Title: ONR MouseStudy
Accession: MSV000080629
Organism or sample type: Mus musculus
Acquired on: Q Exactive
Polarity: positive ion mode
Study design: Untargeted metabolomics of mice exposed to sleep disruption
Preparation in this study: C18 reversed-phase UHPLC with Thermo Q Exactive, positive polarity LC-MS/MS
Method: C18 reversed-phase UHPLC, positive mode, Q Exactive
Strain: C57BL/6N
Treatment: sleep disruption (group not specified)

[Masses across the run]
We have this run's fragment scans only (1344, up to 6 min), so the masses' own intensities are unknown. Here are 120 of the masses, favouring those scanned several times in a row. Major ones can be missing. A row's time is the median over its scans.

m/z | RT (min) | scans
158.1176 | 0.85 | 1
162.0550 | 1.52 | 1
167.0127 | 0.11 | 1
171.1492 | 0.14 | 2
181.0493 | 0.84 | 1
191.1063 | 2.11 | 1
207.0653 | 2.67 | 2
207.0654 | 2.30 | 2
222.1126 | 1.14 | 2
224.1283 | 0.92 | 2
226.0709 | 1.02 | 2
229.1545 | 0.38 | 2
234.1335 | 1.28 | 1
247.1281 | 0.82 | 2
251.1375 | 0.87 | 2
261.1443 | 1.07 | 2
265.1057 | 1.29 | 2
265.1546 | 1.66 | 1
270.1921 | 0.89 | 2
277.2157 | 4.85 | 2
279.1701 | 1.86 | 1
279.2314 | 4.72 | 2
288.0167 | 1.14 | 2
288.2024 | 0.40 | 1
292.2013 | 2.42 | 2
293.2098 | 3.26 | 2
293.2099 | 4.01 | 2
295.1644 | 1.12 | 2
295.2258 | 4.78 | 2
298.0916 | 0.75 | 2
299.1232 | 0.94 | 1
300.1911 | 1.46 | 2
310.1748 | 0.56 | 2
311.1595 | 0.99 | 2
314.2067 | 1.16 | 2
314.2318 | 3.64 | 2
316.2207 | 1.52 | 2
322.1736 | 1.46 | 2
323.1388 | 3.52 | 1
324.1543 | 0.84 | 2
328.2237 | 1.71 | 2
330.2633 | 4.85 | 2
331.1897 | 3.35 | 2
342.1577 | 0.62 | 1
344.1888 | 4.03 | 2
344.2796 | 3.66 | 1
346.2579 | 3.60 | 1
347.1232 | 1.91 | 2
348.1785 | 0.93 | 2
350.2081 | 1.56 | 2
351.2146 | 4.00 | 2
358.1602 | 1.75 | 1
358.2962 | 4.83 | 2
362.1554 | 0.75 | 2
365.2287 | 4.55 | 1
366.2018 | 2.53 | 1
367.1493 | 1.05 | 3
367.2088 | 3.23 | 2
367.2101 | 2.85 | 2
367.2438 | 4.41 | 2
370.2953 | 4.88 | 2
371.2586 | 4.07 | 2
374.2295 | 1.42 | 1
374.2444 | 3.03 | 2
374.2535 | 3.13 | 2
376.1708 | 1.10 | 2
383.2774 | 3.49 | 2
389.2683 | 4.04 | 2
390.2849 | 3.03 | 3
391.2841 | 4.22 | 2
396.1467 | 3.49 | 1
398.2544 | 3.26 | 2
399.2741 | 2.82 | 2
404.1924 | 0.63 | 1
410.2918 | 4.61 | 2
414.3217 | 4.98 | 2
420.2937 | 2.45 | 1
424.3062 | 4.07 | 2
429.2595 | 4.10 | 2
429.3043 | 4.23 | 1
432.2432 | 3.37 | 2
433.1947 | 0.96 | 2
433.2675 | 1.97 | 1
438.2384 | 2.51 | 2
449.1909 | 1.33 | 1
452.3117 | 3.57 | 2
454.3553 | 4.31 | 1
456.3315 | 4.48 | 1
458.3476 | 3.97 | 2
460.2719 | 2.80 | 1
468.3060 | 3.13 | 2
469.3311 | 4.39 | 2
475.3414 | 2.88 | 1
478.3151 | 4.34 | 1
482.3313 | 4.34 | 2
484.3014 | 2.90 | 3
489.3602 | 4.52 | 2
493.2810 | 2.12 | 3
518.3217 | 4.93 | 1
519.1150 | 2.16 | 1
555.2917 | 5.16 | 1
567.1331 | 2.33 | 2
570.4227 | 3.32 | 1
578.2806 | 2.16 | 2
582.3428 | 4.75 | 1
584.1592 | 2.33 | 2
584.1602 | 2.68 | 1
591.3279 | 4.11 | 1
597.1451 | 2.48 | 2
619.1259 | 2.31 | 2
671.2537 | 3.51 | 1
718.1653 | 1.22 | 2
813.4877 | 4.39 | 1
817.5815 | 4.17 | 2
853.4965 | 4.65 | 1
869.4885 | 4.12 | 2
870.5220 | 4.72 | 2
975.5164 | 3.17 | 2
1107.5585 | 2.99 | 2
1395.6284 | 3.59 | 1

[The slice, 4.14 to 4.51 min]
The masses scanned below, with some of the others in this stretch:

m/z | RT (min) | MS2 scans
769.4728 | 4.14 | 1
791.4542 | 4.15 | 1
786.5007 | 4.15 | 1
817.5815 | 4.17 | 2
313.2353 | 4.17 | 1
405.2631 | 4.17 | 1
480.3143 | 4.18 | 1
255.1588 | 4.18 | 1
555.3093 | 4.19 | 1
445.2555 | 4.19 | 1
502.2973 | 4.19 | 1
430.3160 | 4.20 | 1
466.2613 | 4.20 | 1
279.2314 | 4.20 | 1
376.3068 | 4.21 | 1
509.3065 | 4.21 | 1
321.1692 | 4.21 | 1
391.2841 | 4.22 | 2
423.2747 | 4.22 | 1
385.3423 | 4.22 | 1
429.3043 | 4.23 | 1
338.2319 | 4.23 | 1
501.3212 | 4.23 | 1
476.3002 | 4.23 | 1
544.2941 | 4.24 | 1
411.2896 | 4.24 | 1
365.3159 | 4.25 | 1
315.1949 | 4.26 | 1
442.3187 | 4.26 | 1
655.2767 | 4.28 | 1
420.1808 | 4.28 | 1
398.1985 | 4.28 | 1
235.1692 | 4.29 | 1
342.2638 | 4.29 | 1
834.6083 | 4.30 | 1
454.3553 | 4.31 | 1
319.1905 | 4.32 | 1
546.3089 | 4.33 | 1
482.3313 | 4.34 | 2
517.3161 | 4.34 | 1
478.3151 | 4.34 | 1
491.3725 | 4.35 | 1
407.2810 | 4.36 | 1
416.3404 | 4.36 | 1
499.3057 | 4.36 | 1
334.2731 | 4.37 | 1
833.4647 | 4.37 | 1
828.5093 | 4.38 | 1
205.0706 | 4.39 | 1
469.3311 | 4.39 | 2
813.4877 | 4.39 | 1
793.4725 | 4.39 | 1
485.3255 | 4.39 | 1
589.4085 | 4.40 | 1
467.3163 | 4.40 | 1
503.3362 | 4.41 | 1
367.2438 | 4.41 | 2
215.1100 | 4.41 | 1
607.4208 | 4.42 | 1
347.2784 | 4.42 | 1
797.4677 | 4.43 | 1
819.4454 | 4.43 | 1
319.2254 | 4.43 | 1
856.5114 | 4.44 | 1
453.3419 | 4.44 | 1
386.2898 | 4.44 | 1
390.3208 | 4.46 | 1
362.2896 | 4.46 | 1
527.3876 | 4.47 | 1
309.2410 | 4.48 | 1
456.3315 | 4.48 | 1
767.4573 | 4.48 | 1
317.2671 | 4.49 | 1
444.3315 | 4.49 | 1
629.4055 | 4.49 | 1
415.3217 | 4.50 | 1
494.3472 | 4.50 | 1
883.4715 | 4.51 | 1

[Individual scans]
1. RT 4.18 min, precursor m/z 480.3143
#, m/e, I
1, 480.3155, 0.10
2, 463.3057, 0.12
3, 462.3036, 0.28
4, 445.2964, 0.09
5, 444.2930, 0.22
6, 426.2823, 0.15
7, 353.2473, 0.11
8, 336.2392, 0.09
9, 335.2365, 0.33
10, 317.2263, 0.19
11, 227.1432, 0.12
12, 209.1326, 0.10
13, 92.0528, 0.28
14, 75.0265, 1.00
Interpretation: Likely formula C27H45NO4S ([M+H]+, ion C27H46NO4S+). Confidence 0.92. Class: Steroids and steroid derivatives.
Assigned peaks:
  480.3155 C27H46NO4S+ (precursor)
  462.3036 C27H44NO3S+ loss of H2O
  444.2930 C27H42NO2S+ loss of 2 H2O
  426.2823 C27H40NOS+ loss of 3 H2O
  353.2473 C24H33O2+
  335.2365 C24H31O+
  317.2263 C24H29+
  227.1432 C16H19O+
  209.1326 C16H17+
  92.0528 C3H10NS+
  75.0265 C3H7S+
Structure candidates for C27H45NO4S [M+H]+, most likely first:
  CSCCNC(=O)CCC(C)C1CCC2C3C(O)CC4CC(O)CCC4(C)C3CC(=O)C12C (in silico) (0.14)
  not listed (0.86)

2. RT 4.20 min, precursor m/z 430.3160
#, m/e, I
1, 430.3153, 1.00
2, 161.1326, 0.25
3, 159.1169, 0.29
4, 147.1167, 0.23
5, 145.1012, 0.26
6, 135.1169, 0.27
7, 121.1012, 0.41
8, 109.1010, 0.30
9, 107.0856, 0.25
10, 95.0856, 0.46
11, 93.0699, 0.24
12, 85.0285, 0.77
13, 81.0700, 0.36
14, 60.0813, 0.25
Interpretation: Level 3: CAR 16:1;O2 | C23H43NO6 | [M+H]+. Only the carbons, unsaturation and extra oxygens of the chain are known.
Assigned peaks:
  430.3153 C23H44NO6+ (precursor)
  161.1326 C12H17+
  159.1169 C12H15+
  147.1167 C11H15+
  145.1012 C11H13+
  135.1169 C10H15+
  121.1012 C9H13+
  109.1010 C8H13+
  107.0856 C8H11+
  95.0856 C7H11+
  93.0699 C7H9+
  85.0285 C4H5O2+
  81.0700 C6H9+
  60.0813 C3H10N+

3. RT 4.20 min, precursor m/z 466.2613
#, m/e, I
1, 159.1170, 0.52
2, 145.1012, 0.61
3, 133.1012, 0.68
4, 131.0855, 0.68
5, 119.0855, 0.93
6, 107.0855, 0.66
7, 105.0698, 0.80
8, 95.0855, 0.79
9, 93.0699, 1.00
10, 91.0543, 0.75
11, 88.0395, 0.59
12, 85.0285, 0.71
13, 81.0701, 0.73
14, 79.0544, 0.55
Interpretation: Formula only (level 4): ion C25H40NO5S+; adduct uncertain.
Assigned peaks:
  159.1170 C12H15+
  145.1012 C11H13+
  133.1012 C10H13+
  131.0855 C10H11+
  119.0855 C9H11+
  107.0855 C8H11+
  105.0698 C8H9+
  95.0855 C7H11+
  93.0699 C7H9+
  91.0543 C7H7+
  88.0395 C3H6NO2+
  85.0285 C4H5O2+
  81.0701 C6H9+
  79.0544 C6H7+

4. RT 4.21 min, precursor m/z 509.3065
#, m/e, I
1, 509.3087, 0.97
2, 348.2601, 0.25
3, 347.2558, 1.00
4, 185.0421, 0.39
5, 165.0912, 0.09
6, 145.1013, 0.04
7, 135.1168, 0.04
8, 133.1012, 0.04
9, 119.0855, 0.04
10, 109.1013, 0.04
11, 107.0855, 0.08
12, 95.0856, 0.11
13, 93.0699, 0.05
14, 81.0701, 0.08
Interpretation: Likely formula C26H46O8 ([M+Na]+, ion C26H46NaO8+). Confidence 0.93.
Assigned peaks:
  509.3087 C26H46NaO8+ (precursor)
  347.2558 C20H36NaO3+
  185.0421 C6H10NaO5+
  165.0912 C10H13O2+
  145.1013 C11H13+
  135.1168 C10H15+
  133.1012 C10H13+
  119.0855 C9H11+
  109.1013 C8H13+
  107.0855 C8H11+
  95.0856 C7H11+
  93.0699 C7H9+
  81.0701 C6H9+

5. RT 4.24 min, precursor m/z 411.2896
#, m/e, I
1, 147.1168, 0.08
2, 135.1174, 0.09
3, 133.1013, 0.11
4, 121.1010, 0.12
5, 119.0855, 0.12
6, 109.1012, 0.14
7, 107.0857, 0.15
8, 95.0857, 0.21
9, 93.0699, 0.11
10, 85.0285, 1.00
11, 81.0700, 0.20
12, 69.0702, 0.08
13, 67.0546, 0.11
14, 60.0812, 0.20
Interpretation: The ion is C27H39O3+. This scan alone may not settle the call. Confidence 0.97.
Assigned peaks:
  147.1168 C11H15+
  135.1174 C10H15+
  133.1013 C10H13+
  121.1010 C9H13+
  119.0855 C9H11+
  109.1012 C8H13+
  107.0857 C8H11+
  95.0857 C7H11+
  93.0699 C7H9+
  85.0285 C4H5O2+
  81.0700 C6H9+
  69.0702 C5H9+
  67.0546 C5H7+

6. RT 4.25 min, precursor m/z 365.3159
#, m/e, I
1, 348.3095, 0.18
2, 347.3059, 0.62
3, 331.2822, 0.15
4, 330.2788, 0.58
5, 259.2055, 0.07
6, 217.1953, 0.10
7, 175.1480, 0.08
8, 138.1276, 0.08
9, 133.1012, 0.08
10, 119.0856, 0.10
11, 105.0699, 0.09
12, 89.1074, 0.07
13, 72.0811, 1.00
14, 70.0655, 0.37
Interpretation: Tentatively the lipid FA 18:3;O amide of putrescine (C22H40N2O2, [M+H]+). Confidence 0.81.
Assigned peaks:
  347.3059 C22H39N2O+ loss of H2O
  330.2788 C22H36NO+ loss of H2O + NH3
  217.1953 C16H25+
  175.1480 C13H19+
  138.1276 C9H16N+
  133.1012 C10H13+
  119.0856 C9H11+
  105.0699 C8H9+
  89.1074 C4H13N2+
  72.0811 C4H10N+
  70.0655 C4H8N+

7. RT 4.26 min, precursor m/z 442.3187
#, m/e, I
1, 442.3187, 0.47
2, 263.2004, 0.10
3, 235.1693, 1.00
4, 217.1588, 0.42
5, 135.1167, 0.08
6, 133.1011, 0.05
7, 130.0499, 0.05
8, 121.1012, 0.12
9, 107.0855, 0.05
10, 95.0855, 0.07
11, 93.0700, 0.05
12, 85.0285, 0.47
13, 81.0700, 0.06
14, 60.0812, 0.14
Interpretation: Tentatively the lipid CAR 17:2;O2 (C24H43NO6, [M+H]+). Confidence 0.83.
Assigned peaks:
  442.3187 C24H44NO6+ (precursor)
  263.2004 C17H27O2+
  235.1693 C15H23O2+
  217.1588 C15H21O+
  135.1167 C10H15+
  133.1011 C10H13+
  130.0499 C5H8NO3+
  121.1012 C9H13+
  107.0855 C8H11+
  95.0855 C7H11+
  93.0700 C7H9+
  85.0285 C4H5O2+
  81.0700 C6H9+
  60.0812 C3H10N+

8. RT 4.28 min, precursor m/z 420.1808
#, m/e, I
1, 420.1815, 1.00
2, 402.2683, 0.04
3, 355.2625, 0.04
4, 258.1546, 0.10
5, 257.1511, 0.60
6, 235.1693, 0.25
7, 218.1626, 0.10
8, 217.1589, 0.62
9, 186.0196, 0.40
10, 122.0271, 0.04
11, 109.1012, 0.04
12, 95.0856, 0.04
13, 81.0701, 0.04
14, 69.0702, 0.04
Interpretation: Likely formula C20H31NO5S ([M+Na]+, ion C20H31NNaO5S+). Confidence 0.73.
Assigned peaks:
  420.1815 C20H31NNaO5S+ (precursor)
  257.1511 C15H22NaO2+
  235.1693 C15H23O2+
  217.1589 C15H21O+
  186.0196 C5H9NNaO3S+
  122.0271 C3H8NO2S+
  109.1012 C8H13+
  95.0856 C7H11+
  81.0701 C6H9+
  69.0702 C5H9+

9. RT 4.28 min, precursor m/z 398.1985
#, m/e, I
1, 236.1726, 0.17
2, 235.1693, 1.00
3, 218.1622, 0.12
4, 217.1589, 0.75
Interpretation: Appears at about the same time as scan 8, and the two masses fit one molecule, C20H31NO5S, as [M+Na]+ there and [M+H]+ here. The ion is then C20H32NO5S+.
Assigned peaks:
  235.1693 C15H23O2+
  217.1589 C15H21O+

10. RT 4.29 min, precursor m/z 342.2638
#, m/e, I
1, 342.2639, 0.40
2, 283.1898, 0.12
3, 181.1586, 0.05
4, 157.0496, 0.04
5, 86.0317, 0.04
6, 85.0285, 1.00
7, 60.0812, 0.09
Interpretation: Level 3: CAR 12:1 | C19H35NO4 | [M+H]+.
Assigned peaks:
  342.2639 C19H36NO4+ (precursor)
  283.1898 C16H27O4+ loss of C3H9N
  181.1586 C12H21O+
  157.0496 C7H9O4+
  85.0285 C4H5O2+
  60.0812 C3H10N+

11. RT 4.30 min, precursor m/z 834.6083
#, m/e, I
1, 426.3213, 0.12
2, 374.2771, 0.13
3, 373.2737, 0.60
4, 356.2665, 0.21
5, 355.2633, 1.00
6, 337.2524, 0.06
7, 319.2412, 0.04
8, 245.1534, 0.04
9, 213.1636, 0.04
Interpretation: The ion is C48H84NO10+. Confidence 0.95.
Assigned peaks:
  426.3213 C24H44NO5+
  373.2737 C24H37O3+
  355.2633 C24H35O2+
  337.2524 C24H33O+
  319.2412 C24H31+
  245.1534 C16H21O2+
  213.1636 C16H21+

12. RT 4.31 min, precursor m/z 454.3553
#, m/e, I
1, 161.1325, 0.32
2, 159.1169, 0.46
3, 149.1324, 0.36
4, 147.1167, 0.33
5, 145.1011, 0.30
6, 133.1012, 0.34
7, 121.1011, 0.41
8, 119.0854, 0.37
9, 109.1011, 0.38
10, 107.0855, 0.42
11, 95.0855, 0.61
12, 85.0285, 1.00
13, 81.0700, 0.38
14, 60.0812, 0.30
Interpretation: The ion is C26H48NO5+. Confidence 1.00.
Assigned peaks:
  161.1325 C12H17+
  159.1169 C12H15+
  149.1324 C11H17+
  147.1167 C11H15+
  145.1011 C11H13+
  133.1012 C10H13+
  121.1011 C9H13+
  119.0854 C9H11+
  109.1011 C8H13+
  107.0855 C8H11+
  95.0855 C7H11+
  85.0285 C4H5O2+
  81.0700 C6H9+

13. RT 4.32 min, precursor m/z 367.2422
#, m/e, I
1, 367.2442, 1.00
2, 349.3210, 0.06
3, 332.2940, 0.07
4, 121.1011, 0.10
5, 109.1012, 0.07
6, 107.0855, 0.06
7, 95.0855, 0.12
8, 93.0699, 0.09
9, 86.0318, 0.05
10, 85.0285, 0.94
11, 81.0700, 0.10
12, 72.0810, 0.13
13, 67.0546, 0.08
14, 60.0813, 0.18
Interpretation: Fragments with one fitting formula: 121.1011 C9H13+, 109.1012 C8H13+, 107.0855 C8H11+, 95.0855 C7H11+, 93.0699 C7H9+, 85.0285 C4H5O2+, 81.0700 C6H9+, 72.0810 C4H10N+, 67.0546 C5H7+, 60.0813 C3H10N+. Ranked ion formulas (unconfirmed): C20H35N2O2S+ 0.12.

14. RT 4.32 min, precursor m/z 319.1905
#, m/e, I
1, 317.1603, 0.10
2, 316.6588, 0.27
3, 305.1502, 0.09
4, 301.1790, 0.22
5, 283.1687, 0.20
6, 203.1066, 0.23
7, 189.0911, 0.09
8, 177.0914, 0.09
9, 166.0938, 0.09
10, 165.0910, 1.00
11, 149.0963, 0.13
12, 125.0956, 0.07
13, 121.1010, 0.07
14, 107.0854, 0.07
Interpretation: The ion is C19H27O4+. Confidence 1.00.
Assigned peaks:
  301.1790 C19H25O3+ loss of H2O
  283.1687 C19H23O2+ loss of 2 H2O
  203.1066 C13H15O2+
  189.0911 C12H13O2+
  177.0914 C11H13O2+
  165.0910 C10H13O2+
  149.0963 C10H13O+
  125.0956 C8H13O+
  121.1010 C9H13+
  107.0854 C8H11+

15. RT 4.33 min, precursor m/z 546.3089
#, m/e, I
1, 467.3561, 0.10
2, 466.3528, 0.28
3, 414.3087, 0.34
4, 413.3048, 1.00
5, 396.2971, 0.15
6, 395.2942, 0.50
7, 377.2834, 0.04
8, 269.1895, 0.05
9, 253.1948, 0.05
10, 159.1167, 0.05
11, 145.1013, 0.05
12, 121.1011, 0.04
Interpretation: The ion is C27H48NO8S+.

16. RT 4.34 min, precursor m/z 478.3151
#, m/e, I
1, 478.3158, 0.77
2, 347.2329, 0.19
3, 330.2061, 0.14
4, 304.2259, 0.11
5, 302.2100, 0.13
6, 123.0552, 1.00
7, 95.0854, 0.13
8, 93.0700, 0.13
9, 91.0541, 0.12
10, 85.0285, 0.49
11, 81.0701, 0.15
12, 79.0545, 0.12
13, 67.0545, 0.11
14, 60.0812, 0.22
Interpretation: The ion is C27H44NO6+. Confidence 0.98.
Assigned peaks:
  478.3158 C27H44NO6+ (precursor)
  330.2061 C20H28NO3+
  304.2259 C19H30NO2+
  302.2100 C19H28NO2+
  95.0854 C7H11+
  93.0700 C7H9+
  91.0541 C7H7+
  85.0285 C4H5O2+
  81.0701 C6H9+
  79.0545 C6H7+
  67.0545 C5H7+
  60.0812 C3H10N+

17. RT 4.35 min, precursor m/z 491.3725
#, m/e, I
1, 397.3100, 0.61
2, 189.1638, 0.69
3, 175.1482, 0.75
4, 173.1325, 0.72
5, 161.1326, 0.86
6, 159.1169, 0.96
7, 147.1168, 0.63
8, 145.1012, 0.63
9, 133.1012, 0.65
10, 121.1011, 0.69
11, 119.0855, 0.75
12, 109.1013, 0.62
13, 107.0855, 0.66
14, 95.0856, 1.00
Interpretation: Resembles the [M+H]+ spectrum of Protopanaxatriol (CC(C)=CCCC(C)(O)C1CCC2(C)C1C(O)CC1C3(C)CCC(O)C(C)(C)C3C(O)CC12C, m/z 477.3938); the precursor differs by +O -H2. That gives C30H50O5 ([M+H]+). The scaffold is a hypothesis.
Assigned peaks:
  189.1638 C14H21+
  175.1482 C13H19+
  173.1325 C13H17+
  161.1326 C12H17+
  159.1169 C12H15+
  147.1168 C11H15+
  145.1012 C11H13+
  133.1012 C10H13+
  121.1011 C9H13+
  119.0855 C9H11+
  109.1013 C8H13+
  107.0855 C8H11+
  95.0856 C7H11+

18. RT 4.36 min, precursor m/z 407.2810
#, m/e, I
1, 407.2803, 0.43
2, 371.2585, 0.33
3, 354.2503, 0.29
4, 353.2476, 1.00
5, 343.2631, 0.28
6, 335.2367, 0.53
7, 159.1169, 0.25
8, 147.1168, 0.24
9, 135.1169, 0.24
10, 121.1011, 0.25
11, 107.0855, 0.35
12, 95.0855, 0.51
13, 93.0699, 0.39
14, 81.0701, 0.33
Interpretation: Likely formula C24H38O5 ([M+H]+, ion C24H39O5+). Confidence 0.95. Class: Steroids and steroid derivatives.
Assigned peaks:
  407.2803 C24H39O5+ (precursor)
  371.2585 C24H35O3+ loss of 2 H2O
  353.2476 C24H33O2+ loss of 3 H2O
  343.2631 C23H35O2+ loss of CH2O2 + H2O
  335.2367 C24H31O+
  159.1169 C12H15+
  147.1168 C11H15+
  135.1169 C10H15+
  121.1011 C9H13+
  107.0855 C8H11+
  95.0855 C7H11+
  93.0699 C7H9+
  81.0701 C6H9+
Structure candidates for C24H38O5 [M+H]+, most likely first:
  CC(CCC(=O)O)C1CCC2C3C(=O)C(O)C4CC(O)CCC4(C)C3CCC12C (0.14)
  3alpha,12beta-Dihydroxy-11-oxo-5beta-cholan-24-oic Acid, CC(CCC(=O)O)C1CCC2C3CCC4CC(O)CCC4(C)C3C(=O)C(O)C12C (0.06)
  7-Ketodeoxycholic acid, CC(CCC(=O)O)C1CCC2C3C(=O)CC4CC(O)CCC4(C)C3CC(O)C12C (0.04)
  CC(CCC(=O)O)C1CCC2C3CCC4CC(O)CCC4(C)C3CC(=O)OC12C (0.04)
  not listed (0.72)

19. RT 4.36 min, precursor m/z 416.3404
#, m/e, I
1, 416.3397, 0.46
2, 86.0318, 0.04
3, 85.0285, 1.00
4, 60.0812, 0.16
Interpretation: Fragments with one fitting formula: 85.0285 C4H5O2+, 60.0812 C3H10N+.

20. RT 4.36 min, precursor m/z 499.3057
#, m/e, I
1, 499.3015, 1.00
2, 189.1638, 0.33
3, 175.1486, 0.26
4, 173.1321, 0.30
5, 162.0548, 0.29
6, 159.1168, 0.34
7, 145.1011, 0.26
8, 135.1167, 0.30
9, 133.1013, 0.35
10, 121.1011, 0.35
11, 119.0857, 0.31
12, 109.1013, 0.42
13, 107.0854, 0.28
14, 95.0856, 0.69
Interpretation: Tentative composition C28H44NaO6+. Another ion of the same compound would help confirm this. Confidence 0.63.
Assigned peaks:
  499.3015 C28H44NaO6+ (precursor)
  189.1638 C14H21+
  175.1486 C13H19+
  173.1321 C13H17+
  159.1168 C12H15+
  145.1011 C11H13+
  135.1167 C10H15+
  133.1013 C10H13+
  121.1011 C9H13+
  119.0857 C9H11+
  109.1013 C8H13+
  107.0854 C8H11+
  95.0856 C7H11+

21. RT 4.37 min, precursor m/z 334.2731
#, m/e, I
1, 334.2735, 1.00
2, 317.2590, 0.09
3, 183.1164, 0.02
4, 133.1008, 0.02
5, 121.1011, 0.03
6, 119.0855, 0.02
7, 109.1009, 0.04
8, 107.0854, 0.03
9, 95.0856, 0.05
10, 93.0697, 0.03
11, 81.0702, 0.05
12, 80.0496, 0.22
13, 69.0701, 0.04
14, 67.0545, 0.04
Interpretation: [M]+ of C21H36NO2; a weak lead is 16-pyridin-1-ium-1-ylhexadecanoic acid, O=C(O)CCCCCCCCCCCCCCC[n+]1ccccc1 or something close to it. Confidence 0.58.
Assigned peaks:
  334.2735 C21H36NO2+ (precursor)
  183.1164 C14H15+
  133.1008 C10H13+
  121.1011 C9H13+
  119.0855 C9H11+
  109.1009 C8H13+
  107.0854 C8H11+
  95.0856 C7H11+
  93.0697 C7H9+
  81.0702 C6H9+
  80.0496 C5H6N+
  69.0701 C5H9+
  67.0545 C5H7+

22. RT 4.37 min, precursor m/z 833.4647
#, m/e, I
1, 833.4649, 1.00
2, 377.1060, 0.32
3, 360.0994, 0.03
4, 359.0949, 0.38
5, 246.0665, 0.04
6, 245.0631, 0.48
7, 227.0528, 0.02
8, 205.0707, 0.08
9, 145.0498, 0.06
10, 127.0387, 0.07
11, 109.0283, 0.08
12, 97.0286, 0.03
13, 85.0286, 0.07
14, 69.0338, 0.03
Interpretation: Likely formula C43H70O14 ([M+Na]+, ion C43H70NaO14+). Confidence 0.95.
Assigned peaks:
  833.4649 C43H70NaO14+ (precursor)
  359.0949 C13H20NaO10+
  245.0631 C8H14NaO7+
  227.0528 C8H12NaO6+
  205.0707 C8H13O6+
  145.0498 C6H9O4+
  127.0387 C6H7O3+
  109.0283 C6H5O2+
  97.0286 C5H5O2+
  85.0286 C4H5O2+
  69.0338 C4H5O+

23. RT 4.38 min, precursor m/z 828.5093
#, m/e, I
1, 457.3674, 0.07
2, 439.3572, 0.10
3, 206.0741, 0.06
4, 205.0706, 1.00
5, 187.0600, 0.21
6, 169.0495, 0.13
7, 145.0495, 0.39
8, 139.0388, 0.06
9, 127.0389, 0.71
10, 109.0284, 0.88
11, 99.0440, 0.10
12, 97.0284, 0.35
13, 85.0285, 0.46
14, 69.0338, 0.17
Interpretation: Appears at about the same time as scan 22, and together they fit one molecule, C43H70O14, as [M+Na]+ there and [M+NH4]+ here. So this ion is probably C43H74NO14+.
Assigned peaks:
  457.3674 C30H49O3+
  439.3572 C30H47O2+
  205.0706 C8H13O6+
  187.0600 C8H11O5+
  169.0495 C8H9O4+
  145.0495 C6H9O4+
  139.0388 C7H7O3+
  127.0389 C6H7O3+
  109.0284 C6H5O2+
  99.0440 C5H7O2+
  97.0284 C5H5O2+
  85.0285 C4H5O2+
  69.0338 C4H5O+

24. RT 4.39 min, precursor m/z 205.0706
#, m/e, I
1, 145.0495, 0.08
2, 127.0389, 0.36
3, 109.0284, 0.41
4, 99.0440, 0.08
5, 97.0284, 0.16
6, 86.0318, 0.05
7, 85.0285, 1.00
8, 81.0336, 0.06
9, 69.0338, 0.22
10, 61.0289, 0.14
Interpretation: The ion is C8H13O6+. Confidence 1.00.
Assigned peaks:
  145.0495 C6H9O4+ loss of C2H4O2
  127.0389 C6H7O3+ loss of C2H6O3
  109.0284 C6H5O2+
  99.0440 C5H7O2+
  97.0284 C5H5O2+
  85.0285 C4H5O2+
  81.0336 C5H5O+
  69.0338 C4H5O+
  61.0289 C2H5O2+

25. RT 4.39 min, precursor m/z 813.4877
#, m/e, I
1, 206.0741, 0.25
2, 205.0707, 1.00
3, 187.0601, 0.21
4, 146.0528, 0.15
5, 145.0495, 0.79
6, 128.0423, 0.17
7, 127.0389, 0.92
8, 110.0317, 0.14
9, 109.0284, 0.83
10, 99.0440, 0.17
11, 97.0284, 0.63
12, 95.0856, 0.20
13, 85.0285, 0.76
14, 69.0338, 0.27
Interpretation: Tentative composition C43H71O14+. What was isolated is the M+2 isotope of that ion. Confidence 0.54.

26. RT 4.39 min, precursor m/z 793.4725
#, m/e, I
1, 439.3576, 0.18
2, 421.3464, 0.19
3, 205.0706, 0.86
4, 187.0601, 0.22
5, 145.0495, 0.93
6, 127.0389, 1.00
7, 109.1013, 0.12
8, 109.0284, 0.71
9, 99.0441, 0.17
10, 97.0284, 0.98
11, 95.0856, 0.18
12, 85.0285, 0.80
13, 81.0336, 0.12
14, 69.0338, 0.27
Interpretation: Likely formula C43H68O13 ([M+H]+, ion C43H69O13+). Confidence 0.86. Class: Prenol lipids.
Assigned peaks:
  439.3576 C30H47O2+
  421.3464 C30H45O+
  205.0706 C8H13O6+
  187.0601 C8H11O5+
  145.0495 C6H9O4+
  127.0389 C6H7O3+
  109.1013 C8H13+
  109.0284 C6H5O2+
  99.0441 C5H7O2+
  97.0284 C5H5O2+
  95.0856 C7H11+
  85.0285 C4H5O2+
  81.0336 C5H5O+
  69.0338 C4H5O+

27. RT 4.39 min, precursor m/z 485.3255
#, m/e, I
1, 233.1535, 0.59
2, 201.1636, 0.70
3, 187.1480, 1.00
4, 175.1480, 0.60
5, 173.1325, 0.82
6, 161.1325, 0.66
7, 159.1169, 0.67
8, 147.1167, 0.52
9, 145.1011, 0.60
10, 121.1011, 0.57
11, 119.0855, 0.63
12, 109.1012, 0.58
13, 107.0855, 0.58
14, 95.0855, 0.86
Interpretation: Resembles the [M+H]+ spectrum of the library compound (C=C(C)C1CCC2(C(=O)O)CCC3(C)C(CCC4C5(C)CCC(=O)C(C)(C)C5C(O)CC43C)C12, m/z 471.3469); the precursor differs by +O -H2. Likely C30H44O5, observed as [M+H]+. Most simply CH2 oxidized to a carbonyl, position undetermined. The link is tentative.
Assigned peaks:
  233.1535 C15H21O2+
  201.1636 C15H21+
  187.1480 C14H19+
  175.1480 C13H19+
  173.1325 C13H17+
  161.1325 C12H17+
  159.1169 C12H15+
  147.1167 C11H15+
  145.1011 C11H13+
  121.1011 C9H13+
  119.0855 C9H11+
  109.1012 C8H13+
  107.0855 C8H11+
  95.0855 C7H11+

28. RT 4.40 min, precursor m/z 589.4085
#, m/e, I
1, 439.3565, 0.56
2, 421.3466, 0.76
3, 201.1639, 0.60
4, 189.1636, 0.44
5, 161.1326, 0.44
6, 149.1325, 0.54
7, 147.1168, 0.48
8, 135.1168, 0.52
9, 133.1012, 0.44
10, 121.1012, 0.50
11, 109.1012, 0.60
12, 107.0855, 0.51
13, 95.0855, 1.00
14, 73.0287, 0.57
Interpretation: The ion is C35H57O7+. Confidence 1.00. Class: Prenol lipids.
Assigned peaks:
  439.3565 C30H47O2+
  421.3466 C30H45O+
  201.1639 C15H21+
  189.1636 C14H21+
  161.1326 C12H17+
  149.1325 C11H17+
  147.1168 C11H15+
  135.1168 C10H15+
  133.1012 C10H13+
  121.1012 C9H13+
  109.1012 C8H13+
  107.0855 C8H11+
  95.0855 C7H11+
  73.0287 C3H5O2+

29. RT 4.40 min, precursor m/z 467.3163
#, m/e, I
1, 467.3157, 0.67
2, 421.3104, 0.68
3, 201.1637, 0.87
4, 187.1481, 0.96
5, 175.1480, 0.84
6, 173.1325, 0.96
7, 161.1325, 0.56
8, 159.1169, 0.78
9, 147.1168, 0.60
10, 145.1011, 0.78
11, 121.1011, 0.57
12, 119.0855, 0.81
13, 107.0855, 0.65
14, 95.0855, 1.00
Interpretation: Appears at about the same time as scan 27, and the two masses fit one molecule, C30H44O5, as [M+H]+ there and [M+H-H2O]+ here. That would make the ion C30H43O4+.
Assigned peaks:
  467.3157 C30H43O4+ (precursor)
  421.3104 C29H41O2+ loss of CH2O2
  201.1637 C15H21+
  187.1481 C14H19+
  175.1480 C13H19+
  173.1325 C13H17+
  161.1325 C12H17+
  159.1169 C12H15+
  147.1168 C11H15+
  145.1011 C11H13+
  121.1011 C9H13+
  119.0855 C9H11+
  107.0855 C8H11+
  95.0855 C7H11+

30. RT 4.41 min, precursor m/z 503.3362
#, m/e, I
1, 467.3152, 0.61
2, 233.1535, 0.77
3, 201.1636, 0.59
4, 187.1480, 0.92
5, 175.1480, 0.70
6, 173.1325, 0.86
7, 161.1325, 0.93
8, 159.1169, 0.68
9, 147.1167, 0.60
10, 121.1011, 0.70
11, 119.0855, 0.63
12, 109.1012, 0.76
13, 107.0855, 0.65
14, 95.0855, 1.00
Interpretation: [M+H]+ of C30H46O6. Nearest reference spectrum ilexgeninA, CC1CCC2(C(=O)O)CCC3(C)C(=CCC4C5(C)CCC(O)C(C)(C(=O)O)C5CCC43C)C2C1(C)O; the fit is partial, so an isomer is as likely.
Assigned peaks:
  467.3152 C30H43O4+ loss of 2 H2O
  201.1636 C15H21+
  187.1480 C14H19+
  175.1480 C13H19+
  173.1325 C13H17+
  161.1325 C12H17+
  159.1169 C12H15+
  147.1167 C11H15+
  121.1011 C9H13+
  119.0855 C9H11+
  109.1012 C8H13+
  107.0855 C8H11+
  95.0855 C7H11+

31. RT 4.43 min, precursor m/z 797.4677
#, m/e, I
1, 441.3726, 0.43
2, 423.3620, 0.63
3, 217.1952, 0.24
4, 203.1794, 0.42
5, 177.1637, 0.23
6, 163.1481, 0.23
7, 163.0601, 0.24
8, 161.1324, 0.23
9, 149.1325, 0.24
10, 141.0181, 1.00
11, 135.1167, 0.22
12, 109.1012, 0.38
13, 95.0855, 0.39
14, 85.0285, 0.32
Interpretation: [M+H]+ of C42H68O14; a weak lead is Soyasaponin III, CC1(C)CC(O)C2(C)CCC3(C)C(=CCC4C5(C)CCC(OC6OC(C(=O)O)C(O)C(O)C6OC6OC(CO)C(O)C(O)C6O)C(C)(CO)C5CCC43C)C2C1 or something close to it. Confidence 0.52.
Assigned peaks:
  441.3726 C30H49O2+
  423.3620 C30H47O+
  217.1952 C16H25+
  203.1794 C15H23+
  177.1637 C13H21+
  163.1481 C12H19+
  163.0601 C6H11O5+
  161.1324 C12H17+
  149.1325 C11H17+
  141.0181 C6H5O4+
  135.1167 C10H15+
  109.1012 C8H13+
  95.0855 C7H11+
  85.0285 C4H5O2+
Structure candidates for C42H68O14 [M+H]+, most likely first:
  Soyasaponin III, CC1(C)CC(O)C2(C)CCC3(C)C(=CCC4C5(C)CCC(OC6OC(C(=O)O)C(O)C(O)C6OC6OC(CO)C(O)C(O)C6O)C(C)(CO)C5CCC43C)C2C1 (0.29)
  not listed (0.71)

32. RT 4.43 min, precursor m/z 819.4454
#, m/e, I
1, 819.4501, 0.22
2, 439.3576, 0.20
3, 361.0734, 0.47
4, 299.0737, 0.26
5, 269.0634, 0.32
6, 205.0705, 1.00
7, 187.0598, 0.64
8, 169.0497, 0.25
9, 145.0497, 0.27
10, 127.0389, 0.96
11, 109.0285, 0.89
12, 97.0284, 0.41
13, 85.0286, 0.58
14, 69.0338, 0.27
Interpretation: [M+Na]+ of C42H68O14; a weak lead is Soyasaponin III, CC1(C)CC(O)C2(C)CCC3(C)C(=CCC4C5(C)CCC(OC6OC(C(=O)O)C(O)C(O)C6OC6OC(CO)C(O)C(O)C6O)C(C)(CO)C5CCC43C)C2C1 or something close to it. Confidence 0.50.
Assigned peaks:
  819.4501 C42H68NaO14+ (precursor)
  439.3576 C30H47O2+
  361.0734 C12H18NaO11+
  299.0737 C11H16NaO8+
  269.0634 C10H14NaO7+
  205.0705 C8H13O6+
  187.0598 C8H11O5+
  169.0497 C8H9O4+
  145.0497 C6H9O4+
  127.0389 C6H7O3+
  109.0285 C6H5O2+
  97.0284 C5H5O2+
  85.0286 C4H5O2+
  69.0338 C4H5O+
Structure candidates for C42H68O14 [M+Na]+, most likely first:
  Soyasaponin III, CC1(C)CC(O)C2(C)CCC3(C)C(=CCC4C5(C)CCC(OC6OC(C(=O)O)C(O)C(O)C6OC6OC(CO)C(O)C(O)C6O)C(C)(CO)C5CCC43C)C2C1 (0.11)
  not listed (0.89)

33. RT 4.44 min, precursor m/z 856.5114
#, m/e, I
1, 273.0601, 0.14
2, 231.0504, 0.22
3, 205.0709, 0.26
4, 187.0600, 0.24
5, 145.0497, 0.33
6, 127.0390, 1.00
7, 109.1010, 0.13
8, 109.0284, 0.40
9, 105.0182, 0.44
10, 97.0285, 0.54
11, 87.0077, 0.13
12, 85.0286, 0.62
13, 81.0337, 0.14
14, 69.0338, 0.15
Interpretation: Fragments with one fitting formula: 127.0390 C6H7O3+, 109.1010 C8H13+, 109.0284 C6H5O2+, 105.0182 C3H5O4+, 97.0285 C5H5O2+, 87.0077 C3H3O3+, 85.0286 C4H5O2+, 81.0337 C5H5O+, 69.0338 C4H5O+.

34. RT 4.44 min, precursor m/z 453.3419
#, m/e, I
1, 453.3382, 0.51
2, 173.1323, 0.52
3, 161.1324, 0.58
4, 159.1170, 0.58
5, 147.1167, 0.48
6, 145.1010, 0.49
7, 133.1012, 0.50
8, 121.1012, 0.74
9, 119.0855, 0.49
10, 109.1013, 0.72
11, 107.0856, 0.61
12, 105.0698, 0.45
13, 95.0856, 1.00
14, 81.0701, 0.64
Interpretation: Ranked ion formulas (unconfirmed): C23H49O8+ 0.59. If right, neutral C23H48O8, [M+H]+. Under C23H49O8+: peaks explained: 173.1323 C13H17+, 161.1324 C12H17+, 159.1170 C12H15+, 147.1167 C11H15+, 145.1010 C11H13+, 133.1012 C10H13+, 121.1012 C9H13+, 119.0855 C9H11+, 109.1013 C8H13+, 107.0856 C8H11+, 105.0698 C8H9+, 95.0856 C7H11+, 81.0701 C6H9+.

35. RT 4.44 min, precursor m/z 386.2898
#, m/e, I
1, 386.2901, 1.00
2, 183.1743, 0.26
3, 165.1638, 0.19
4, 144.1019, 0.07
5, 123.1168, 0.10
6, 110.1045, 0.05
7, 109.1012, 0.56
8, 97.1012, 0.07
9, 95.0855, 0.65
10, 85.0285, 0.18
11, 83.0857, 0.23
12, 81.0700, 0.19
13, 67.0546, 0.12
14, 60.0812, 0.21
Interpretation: Likely formula C21H39NO5 ([M+H]+, ion C21H40NO5+). Confidence 0.84.
Assigned peaks:
  386.2901 C21H40NO5+ (precursor)
  183.1743 C12H23O+
  165.1638 C12H21+
  144.1019 C7H14NO2+
  123.1168 C9H15+
  109.1012 C8H13+
  97.1012 C7H13+
  95.0855 C7H11+
  85.0285 C4H5O2+
  83.0857 C6H11+
  81.0700 C6H9+
  67.0546 C5H7+
  60.0812 C3H10N+

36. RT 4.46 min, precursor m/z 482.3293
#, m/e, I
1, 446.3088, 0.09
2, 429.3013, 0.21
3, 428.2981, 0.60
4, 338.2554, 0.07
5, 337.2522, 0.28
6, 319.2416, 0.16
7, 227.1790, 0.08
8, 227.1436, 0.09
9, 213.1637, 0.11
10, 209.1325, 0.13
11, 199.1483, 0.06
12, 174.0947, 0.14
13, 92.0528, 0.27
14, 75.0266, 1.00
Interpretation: The ion is C27H48NO4S+. Confidence 1.00. Class: Steroids and steroid derivatives.
Assigned peaks:
  446.3088 C27H44NO2S+ loss of 2 H2O
  428.2981 C27H42NOS+ loss of 3 H2O
  337.2522 C24H33O+
  319.2416 C24H31+
  227.1790 C17H23+
  227.1436 C16H19O+
  213.1637 C16H21+
  209.1325 C16H17+
  199.1483 C15H19+
  174.0947 C8H16NOS+
  92.0528 C3H10NS+
  75.0266 C3H7S+

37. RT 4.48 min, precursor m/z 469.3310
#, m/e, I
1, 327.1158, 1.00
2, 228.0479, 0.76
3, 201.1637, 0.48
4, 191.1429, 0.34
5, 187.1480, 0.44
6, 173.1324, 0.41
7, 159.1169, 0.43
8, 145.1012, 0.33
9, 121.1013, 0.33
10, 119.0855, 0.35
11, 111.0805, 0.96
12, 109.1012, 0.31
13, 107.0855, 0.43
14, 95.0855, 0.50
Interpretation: The ion is C30H45O4+. Confidence 1.00. Class: Prenol lipids.
Assigned peaks:
  201.1637 C15H21+
  191.1429 C13H19O+
  187.1480 C14H19+
  173.1324 C13H17+
  159.1169 C12H15+
  145.1012 C11H13+
  121.1013 C9H13+
  119.0855 C9H11+
  111.0805 C7H11O+
  109.1012 C8H13+
  107.0855 C8H11+
  95.0855 C7H11+

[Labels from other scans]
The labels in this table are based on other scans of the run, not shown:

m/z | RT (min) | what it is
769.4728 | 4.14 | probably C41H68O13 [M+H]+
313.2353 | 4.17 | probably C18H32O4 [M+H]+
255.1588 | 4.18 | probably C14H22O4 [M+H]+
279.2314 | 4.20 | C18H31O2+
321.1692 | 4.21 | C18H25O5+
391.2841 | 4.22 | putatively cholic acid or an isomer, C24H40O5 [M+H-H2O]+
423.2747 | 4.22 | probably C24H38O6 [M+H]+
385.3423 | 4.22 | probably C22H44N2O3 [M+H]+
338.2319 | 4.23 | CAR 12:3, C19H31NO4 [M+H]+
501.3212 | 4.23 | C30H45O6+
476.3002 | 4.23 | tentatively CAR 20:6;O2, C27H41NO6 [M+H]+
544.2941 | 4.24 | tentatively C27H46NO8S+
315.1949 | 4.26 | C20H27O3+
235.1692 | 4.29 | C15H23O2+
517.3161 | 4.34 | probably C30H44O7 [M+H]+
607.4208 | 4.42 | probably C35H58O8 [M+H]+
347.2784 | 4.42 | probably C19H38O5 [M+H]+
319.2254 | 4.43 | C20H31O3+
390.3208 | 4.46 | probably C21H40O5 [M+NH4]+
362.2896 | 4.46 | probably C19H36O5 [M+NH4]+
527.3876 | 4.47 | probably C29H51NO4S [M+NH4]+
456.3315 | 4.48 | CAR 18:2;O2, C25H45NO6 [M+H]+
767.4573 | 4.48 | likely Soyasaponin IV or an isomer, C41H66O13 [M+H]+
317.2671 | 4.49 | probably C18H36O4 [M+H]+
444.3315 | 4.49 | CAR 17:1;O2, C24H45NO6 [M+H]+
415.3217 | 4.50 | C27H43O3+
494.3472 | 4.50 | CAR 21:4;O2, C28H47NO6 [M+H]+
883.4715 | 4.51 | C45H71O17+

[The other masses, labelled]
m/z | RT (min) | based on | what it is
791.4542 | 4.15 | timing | probably [M+Na]+ of the molecule that gives 769.4728 (C41H68O13)
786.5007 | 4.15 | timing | probably [M+NH4]+ of the molecule that gives 769.4728 (C41H68O13)
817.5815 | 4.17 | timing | probably [2M+H]+ of the molecule that gives 391.2841 (putatively cholic acid or an isomer)
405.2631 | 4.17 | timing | probably [M+H-H2O]+ of the molecule that gives 423.2747 (C24H38O6)
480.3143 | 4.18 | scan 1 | probably C27H45NO4S [M+H]+
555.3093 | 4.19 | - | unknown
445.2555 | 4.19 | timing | probably [M+Na]+ of the molecule that gives 423.2747 (C24H38O6)
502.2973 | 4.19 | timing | probably [M+Na]+ of the molecule that gives 480.3143 (C27H45NO4S)
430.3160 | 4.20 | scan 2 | CAR 16:1;O2, C23H43NO6 [M+H]+
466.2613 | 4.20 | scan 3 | C25H40NO5S+
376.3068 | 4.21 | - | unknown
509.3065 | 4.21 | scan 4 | probably C26H46O8 [M+Na]+
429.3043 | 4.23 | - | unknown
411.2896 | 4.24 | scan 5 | probably C27H39O3+
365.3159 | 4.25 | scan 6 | tentatively FA 18:3;O amide of putrescine, C22H40N2O2 [M+H]+
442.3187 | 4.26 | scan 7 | tentatively CAR 17:2;O2, C24H43NO6 [M+H]+
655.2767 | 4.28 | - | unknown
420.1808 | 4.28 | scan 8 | probably C20H31NO5S [M+Na]+
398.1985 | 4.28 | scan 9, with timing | probably [M+H]+ of the molecule that gives 420.1808 (C20H31NO5S)
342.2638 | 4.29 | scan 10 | CAR 12:1, C19H35NO4 [M+H]+
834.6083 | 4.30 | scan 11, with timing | probably [2M+NH4]+ of the molecule that gives 391.2841 (putatively cholic acid or an isomer)
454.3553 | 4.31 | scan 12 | C26H48NO5+
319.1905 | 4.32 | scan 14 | C19H27O4+
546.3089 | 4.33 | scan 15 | probably C27H48NO8S+
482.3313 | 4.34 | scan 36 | C27H48NO4S+
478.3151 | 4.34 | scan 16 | C27H44NO6+
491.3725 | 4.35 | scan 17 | probably C30H50O5 [M+H]+
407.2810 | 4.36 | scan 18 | probably C24H38O5 [M+H]+
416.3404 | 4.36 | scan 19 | unknown
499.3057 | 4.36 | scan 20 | tentatively C28H44NaO6+
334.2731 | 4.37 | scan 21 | tentatively 16-pyridin-1-ium-1-ylhexadecanoic acid or an isomer, C21H36NO2 [M]+
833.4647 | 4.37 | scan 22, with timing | probably [M+Na]+ of the molecule that gives 828.5093 (C43H70O14)
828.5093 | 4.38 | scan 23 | probably C43H70O14 [M+NH4]+
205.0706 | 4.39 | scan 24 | C8H13O6+
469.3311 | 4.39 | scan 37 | C30H45O4+
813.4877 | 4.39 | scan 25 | perhaps an isotope peak of C43H71O14+
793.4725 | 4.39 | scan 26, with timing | probably [M+H-H2O]+ of the molecule that gives 828.5093 (C43H70O14)
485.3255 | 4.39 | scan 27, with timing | probably [M+H-H2O]+ of the molecule that gives 503.3362 (tentatively ilexgeninA or an isomer)
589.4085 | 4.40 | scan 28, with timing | probably [M+H-H2O]+ of the molecule that gives 607.4208 (C35H58O8)
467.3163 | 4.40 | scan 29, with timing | probably [M+H-2H2O]+ of the molecule that gives 503.3362 (tentatively ilexgeninA or an isomer)
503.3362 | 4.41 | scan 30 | tentatively ilexgeninA or an isomer, C30H46O6 [M+H]+
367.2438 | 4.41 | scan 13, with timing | probably [M+Na]+ of the molecule that gives 362.2896 (C19H36O5)
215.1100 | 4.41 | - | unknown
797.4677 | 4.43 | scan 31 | tentatively Soyasaponin III or an isomer, C42H68O14 [M+H]+
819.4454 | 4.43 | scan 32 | tentatively Soyasaponin III or an isomer, C42H68O14 [M+Na]+
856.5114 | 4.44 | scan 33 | unknown
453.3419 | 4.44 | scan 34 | unknown
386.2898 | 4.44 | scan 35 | probably C21H39NO5 [M+H]+
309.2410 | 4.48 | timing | probably [M+H-2H2O]+ of the molecule that gives 362.2896 (C19H36O5)
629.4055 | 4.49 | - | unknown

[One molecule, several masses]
- At 4.14 min, 3 masses probably come from one molecule, C41H68O13: 769.4728 [M+H]+, 791.4542 [M+Na]+ and 786.5007 [M+NH4]+.
- At 4.18 min, 2 masses probably come from one molecule, C27H45NO4S: 480.3143 [M+H]+ and 502.2973 [M+Na]+.
- At 4.22 min, 3 masses probably come from one molecule, putatively cholic acid or an isomer (C24H40O5): 391.2841 [M+H-H2O]+, 817.5815 [2M+H]+ and 834.6083 [2M+NH4]+.
- At 4.22 min, 3 masses probably come from one molecule, C24H38O6: 423.2747 [M+H]+, 445.2555 [M+Na]+ and 405.2631 [M+H-H2O]+.
- At 4.28 min, 2 masses probably come from one molecule, C20H31NO5S: 420.1808 [M+Na]+ and 398.1985 [M+H]+.
- At 4.38 min, 3 masses probably come from one molecule, C43H70O14: 828.5093 [M+NH4]+, 833.4647 [M+Na]+ and 793.4725 [M+H-H2O]+.
- At 4.41 min, 3 masses probably come from one molecule, tentatively ilexgeninA or an isomer (C30H46O6): 503.3362 [M+H]+, 485.3255 [M+H-H2O]+ and 467.3163 [M+H-2H2O]+.
- At 4.42 min, 2 masses probably come from one molecule, C35H58O8: 607.4208 [M+H]+ and 589.4085 [M+H-H2O]+.
- At 4.46 min, 3 masses probably come from one molecule, C19H36O5: 362.2896 [M+NH4]+, 367.2438 [M+Na]+ and 309.2410 [M+H-2H2O]+.